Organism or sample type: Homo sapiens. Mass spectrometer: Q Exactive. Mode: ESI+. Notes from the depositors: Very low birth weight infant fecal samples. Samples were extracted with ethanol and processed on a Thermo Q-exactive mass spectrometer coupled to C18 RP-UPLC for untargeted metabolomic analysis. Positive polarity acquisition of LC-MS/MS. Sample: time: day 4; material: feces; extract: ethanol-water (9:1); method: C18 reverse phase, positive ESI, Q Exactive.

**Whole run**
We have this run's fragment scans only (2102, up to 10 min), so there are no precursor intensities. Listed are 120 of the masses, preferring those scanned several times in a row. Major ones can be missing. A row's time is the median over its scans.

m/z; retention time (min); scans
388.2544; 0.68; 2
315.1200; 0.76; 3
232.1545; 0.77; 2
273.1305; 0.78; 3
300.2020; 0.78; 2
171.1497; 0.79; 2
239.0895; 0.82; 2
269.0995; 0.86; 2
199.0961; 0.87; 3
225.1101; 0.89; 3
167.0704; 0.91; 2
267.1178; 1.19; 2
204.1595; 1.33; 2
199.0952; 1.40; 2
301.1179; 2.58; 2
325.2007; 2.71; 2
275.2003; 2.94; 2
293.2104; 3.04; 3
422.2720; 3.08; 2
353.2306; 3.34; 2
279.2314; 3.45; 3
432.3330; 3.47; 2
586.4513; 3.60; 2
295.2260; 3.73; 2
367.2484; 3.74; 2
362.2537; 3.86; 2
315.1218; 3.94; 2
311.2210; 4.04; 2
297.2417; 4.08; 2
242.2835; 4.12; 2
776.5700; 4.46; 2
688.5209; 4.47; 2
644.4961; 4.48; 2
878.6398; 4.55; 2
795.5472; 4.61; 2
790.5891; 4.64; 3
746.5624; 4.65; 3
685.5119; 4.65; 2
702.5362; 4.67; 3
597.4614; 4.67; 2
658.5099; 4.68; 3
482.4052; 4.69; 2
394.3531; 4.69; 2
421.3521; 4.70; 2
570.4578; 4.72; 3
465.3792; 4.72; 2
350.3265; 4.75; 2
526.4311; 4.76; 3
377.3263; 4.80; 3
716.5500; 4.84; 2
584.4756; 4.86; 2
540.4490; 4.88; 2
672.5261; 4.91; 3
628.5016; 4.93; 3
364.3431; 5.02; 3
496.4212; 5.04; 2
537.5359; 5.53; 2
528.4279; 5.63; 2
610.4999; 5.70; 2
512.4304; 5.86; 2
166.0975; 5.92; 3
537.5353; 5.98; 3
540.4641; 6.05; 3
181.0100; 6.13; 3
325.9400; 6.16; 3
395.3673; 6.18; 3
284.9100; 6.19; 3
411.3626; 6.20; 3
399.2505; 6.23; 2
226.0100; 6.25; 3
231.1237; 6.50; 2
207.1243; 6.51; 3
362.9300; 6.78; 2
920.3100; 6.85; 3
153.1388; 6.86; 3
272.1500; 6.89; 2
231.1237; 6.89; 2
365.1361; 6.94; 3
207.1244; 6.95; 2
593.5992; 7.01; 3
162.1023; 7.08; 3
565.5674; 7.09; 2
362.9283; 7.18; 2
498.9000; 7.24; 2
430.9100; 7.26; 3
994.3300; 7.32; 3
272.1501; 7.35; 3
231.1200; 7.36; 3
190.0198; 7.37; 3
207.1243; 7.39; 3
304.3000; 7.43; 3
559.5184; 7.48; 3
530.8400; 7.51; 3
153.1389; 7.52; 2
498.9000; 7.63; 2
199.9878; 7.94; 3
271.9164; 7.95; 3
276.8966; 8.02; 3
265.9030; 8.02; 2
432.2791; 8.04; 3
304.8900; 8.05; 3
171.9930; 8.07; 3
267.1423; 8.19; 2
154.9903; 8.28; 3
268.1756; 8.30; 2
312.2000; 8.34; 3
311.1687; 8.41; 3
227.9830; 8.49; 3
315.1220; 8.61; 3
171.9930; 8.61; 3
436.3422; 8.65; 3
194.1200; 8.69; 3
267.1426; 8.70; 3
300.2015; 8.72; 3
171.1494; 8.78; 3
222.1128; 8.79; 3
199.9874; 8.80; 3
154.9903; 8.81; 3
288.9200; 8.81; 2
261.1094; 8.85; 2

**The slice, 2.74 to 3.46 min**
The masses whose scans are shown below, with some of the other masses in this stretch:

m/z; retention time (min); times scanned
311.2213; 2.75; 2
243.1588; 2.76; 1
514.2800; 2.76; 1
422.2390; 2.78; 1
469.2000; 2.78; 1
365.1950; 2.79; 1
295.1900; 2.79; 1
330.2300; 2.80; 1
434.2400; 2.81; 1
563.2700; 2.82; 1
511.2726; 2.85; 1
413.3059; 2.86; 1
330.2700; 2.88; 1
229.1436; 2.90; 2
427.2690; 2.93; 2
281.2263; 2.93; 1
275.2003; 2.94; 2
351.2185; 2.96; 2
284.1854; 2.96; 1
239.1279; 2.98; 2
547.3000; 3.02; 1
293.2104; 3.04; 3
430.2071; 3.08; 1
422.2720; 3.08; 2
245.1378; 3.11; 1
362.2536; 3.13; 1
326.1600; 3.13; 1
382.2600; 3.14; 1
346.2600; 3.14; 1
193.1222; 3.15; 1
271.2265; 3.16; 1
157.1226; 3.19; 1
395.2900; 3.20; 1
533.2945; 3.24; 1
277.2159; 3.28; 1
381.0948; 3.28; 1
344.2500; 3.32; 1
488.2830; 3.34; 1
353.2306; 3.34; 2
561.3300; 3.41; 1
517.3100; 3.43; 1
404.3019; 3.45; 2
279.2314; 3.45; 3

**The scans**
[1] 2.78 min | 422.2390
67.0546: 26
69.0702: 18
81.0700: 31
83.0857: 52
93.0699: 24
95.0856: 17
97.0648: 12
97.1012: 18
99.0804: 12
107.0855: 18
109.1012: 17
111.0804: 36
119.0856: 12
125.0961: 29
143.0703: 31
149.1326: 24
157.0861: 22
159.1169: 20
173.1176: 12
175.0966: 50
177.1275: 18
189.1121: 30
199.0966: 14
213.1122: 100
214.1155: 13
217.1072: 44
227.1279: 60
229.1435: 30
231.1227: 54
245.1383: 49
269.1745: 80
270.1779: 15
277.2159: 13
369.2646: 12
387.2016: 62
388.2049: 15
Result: Ion formula probably C19H36NO9+.

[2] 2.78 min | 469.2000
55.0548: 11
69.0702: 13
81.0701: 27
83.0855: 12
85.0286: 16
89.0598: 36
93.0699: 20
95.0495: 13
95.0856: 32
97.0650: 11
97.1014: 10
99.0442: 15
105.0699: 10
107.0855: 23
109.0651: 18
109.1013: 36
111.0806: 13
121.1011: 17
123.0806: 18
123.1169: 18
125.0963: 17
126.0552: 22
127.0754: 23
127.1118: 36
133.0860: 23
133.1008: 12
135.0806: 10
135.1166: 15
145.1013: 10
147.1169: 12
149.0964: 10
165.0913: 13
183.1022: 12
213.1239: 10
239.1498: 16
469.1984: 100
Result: Ranked ion formulas (unconfirmed): C18H33N2O12+ 0.11. Fragments with one fitting formula: 109.1013 C8H13+, 107.0855 C8H11+, 95.0856 C7H11+, 89.0598 C4H9O2+, 81.0701 C6H9+.

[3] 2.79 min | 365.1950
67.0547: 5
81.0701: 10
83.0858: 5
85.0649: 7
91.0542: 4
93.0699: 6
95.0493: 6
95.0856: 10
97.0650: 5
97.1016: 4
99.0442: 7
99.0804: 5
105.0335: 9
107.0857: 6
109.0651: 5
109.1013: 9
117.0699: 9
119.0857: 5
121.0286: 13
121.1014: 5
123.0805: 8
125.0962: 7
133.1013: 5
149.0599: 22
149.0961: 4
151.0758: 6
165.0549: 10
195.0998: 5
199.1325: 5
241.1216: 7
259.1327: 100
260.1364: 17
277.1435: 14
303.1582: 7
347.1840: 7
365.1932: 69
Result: Ranked ion formulas (unconfirmed): C20H29O6+ 0.87. If right, neutral C20H28O6, [M+H]+. Fragments with one fitting formula: 117.0699 C9H9+, 109.1013 C8H13+, 95.0856 C7H11+, 93.0699 C7H9+, 81.0701 C6H9+.

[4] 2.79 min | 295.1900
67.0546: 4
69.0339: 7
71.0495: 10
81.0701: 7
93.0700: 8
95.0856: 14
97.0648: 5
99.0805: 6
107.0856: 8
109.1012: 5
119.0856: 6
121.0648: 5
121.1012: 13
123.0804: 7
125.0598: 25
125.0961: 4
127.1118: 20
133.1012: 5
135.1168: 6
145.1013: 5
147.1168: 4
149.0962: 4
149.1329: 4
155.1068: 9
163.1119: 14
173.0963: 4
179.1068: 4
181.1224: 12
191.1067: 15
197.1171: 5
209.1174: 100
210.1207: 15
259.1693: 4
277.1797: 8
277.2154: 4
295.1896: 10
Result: Likely formula C17H26O4 ([M+H]+, ion C17H27O4+). (p = 0.88)

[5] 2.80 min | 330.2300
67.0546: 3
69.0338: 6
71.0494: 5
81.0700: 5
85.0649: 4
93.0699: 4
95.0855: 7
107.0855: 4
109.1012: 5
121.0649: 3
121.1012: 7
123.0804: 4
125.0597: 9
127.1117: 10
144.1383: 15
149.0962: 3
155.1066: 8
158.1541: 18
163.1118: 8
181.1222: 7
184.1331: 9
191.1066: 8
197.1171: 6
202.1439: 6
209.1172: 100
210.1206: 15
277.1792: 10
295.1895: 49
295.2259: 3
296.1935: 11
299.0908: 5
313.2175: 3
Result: Likely formula C17H28O5 ([M+NH4]+, ion C17H32NO5+). Some main peaks are unassigned, so the spectrum may be mixed.

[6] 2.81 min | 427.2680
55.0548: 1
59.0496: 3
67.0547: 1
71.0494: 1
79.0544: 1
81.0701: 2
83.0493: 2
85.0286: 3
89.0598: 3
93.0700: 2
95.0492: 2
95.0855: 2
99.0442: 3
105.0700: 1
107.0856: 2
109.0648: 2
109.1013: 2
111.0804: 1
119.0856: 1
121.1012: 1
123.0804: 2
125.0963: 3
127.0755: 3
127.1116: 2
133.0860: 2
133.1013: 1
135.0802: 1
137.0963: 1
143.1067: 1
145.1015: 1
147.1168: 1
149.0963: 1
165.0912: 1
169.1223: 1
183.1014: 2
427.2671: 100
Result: Tentatively the lipid MG 18:1;O3 (C21H40O7, [M+Na]+). This ion alone may not settle the call. (p = 0.64)

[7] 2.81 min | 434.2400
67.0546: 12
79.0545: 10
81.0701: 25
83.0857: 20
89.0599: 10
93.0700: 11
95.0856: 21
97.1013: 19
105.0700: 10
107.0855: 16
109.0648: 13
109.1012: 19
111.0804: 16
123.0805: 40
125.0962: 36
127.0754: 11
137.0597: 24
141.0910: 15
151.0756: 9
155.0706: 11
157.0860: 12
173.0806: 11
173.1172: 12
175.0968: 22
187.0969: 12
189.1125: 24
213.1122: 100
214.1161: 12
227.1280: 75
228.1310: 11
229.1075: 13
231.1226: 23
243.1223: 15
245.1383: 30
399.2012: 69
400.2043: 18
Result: Ion formula probably C20H36NO9+. (p = 0.62)

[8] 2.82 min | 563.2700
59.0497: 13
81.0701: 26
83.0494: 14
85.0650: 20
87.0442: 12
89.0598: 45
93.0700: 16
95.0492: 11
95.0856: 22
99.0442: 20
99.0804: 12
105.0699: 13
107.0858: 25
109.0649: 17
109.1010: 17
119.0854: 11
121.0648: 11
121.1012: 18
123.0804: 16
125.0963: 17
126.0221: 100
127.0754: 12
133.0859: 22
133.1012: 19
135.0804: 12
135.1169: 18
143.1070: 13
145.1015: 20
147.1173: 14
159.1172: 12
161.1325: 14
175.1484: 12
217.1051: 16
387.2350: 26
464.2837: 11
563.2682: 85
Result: Ion formula probably C24H44NaO13+. This ion alone may not settle the call. (p = 0.73)

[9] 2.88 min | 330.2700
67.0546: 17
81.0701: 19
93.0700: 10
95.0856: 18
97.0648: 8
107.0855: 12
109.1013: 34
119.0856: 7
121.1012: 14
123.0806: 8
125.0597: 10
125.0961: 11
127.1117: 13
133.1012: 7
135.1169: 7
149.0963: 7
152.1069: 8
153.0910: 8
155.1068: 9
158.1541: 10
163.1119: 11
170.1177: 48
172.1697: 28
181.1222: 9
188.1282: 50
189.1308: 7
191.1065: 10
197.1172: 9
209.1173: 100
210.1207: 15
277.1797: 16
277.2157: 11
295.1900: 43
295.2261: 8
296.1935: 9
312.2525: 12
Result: Fragments with one fitting formula: 121.1012 C9H13+, 109.1013 C8H13+, 95.0856 C7H11+, 81.0701 C6H9+, 67.0546 C5H7+.

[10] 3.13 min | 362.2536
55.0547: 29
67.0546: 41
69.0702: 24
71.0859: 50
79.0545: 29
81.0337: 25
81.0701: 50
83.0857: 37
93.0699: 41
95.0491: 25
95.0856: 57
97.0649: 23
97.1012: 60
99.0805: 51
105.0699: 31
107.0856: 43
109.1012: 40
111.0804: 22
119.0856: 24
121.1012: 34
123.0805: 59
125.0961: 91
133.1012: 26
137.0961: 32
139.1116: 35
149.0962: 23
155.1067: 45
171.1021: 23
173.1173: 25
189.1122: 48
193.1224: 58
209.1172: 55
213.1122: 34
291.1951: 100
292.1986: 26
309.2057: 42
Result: Likely formula C18H32O6 ([M+NH4]+, ion C18H36NO6+). (p = 1.00)

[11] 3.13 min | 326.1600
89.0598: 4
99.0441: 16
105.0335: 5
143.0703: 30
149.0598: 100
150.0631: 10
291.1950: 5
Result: Likely formula C16H20O6 ([M+NH4]+, ion C16H24NO6+). (p = 0.96).
Chance of each structure for C16H20O6 [M+NH4]+:
  CC(=O)CCC(=O)OCCOCCOC(=O)c1ccccc1 (in silico): 20%
  none of these: 80%

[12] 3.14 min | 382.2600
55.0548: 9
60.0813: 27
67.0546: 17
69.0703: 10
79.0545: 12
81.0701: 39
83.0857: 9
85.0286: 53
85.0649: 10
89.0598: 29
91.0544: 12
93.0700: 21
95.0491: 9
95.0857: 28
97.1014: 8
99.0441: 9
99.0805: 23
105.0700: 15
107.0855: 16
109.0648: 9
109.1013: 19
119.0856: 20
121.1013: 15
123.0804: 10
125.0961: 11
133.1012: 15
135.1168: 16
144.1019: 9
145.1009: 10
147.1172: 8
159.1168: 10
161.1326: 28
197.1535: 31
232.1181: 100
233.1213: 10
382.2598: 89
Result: acylcarnitine; CAR 14:3;O; C21H35NO5; [M+H]+.

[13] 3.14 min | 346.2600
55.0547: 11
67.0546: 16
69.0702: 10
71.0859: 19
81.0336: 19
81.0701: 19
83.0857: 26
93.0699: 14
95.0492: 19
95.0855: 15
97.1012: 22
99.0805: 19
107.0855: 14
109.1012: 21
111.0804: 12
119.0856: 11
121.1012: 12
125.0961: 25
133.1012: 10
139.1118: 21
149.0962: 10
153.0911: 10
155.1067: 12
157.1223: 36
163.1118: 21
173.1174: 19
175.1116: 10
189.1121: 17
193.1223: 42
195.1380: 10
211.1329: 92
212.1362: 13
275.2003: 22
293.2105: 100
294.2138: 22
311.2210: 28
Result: Likely formula C18H32O5 ([M+NH4]+, ion C18H36NO5+). (p = 0.99)

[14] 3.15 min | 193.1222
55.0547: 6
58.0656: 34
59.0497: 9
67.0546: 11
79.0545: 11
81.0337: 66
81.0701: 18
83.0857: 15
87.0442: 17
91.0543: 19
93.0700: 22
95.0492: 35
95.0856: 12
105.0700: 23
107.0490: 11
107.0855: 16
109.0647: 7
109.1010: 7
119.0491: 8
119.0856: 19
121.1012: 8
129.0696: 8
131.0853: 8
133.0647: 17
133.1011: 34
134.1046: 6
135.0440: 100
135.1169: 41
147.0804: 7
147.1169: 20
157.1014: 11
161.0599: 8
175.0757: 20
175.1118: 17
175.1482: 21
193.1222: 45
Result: The ion is C12H17O2+. (p = 0.99)

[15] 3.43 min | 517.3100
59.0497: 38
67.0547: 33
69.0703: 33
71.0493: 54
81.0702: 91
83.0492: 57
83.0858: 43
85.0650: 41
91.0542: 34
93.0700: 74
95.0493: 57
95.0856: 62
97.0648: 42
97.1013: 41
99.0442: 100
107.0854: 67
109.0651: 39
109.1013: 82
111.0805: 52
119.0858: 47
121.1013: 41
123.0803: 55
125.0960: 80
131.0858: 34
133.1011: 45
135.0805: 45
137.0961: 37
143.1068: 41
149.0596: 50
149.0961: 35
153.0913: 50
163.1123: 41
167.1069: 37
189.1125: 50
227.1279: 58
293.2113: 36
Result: Ion formula probably C25H45N2O9+. This ion alone may not settle the call. (p = 0.50)

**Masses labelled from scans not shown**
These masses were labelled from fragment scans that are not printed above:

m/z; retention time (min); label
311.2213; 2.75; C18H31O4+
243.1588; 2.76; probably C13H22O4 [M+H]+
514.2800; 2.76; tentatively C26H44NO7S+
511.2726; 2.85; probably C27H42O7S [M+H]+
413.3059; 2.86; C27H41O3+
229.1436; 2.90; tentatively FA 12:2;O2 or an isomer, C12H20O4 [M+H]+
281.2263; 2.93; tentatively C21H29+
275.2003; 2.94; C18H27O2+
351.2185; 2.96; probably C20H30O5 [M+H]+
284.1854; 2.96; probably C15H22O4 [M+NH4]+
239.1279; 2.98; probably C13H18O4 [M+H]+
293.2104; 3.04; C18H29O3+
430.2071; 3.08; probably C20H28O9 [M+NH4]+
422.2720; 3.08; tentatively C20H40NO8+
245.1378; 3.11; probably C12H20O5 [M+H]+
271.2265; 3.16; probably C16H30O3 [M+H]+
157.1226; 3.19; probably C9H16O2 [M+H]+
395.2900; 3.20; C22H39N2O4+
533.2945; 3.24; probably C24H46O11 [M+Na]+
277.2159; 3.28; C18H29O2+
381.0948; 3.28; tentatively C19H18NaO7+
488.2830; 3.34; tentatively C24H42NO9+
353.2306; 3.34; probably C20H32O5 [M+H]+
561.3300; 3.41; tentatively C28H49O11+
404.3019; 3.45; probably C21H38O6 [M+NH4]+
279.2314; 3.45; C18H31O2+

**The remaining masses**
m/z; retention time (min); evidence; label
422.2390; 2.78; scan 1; tentatively C19H36NO9+
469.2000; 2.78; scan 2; not assigned
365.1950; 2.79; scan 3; not assigned
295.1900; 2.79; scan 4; probably C17H26O4 [M+H]+
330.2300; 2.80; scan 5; probably C17H28O5 [M+NH4]+ (the spectrum may be mixed)
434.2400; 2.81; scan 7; tentatively C20H36NO9+
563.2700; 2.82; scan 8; tentatively C24H44NaO13+
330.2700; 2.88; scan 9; not assigned
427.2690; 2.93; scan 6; tentatively MG 18:1;O3, C21H40O7 [M+Na]+
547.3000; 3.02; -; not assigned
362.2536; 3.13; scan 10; probably C18H32O6 [M+NH4]+
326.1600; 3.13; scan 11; probably C16H20O6 [M+NH4]+
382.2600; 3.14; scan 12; CAR 14:3;O, C21H35NO5 [M+H]+
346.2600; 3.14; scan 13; probably C18H32O5 [M+NH4]+
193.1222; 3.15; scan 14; C12H17O2+
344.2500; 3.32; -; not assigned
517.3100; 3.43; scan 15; tentatively C25H45N2O9+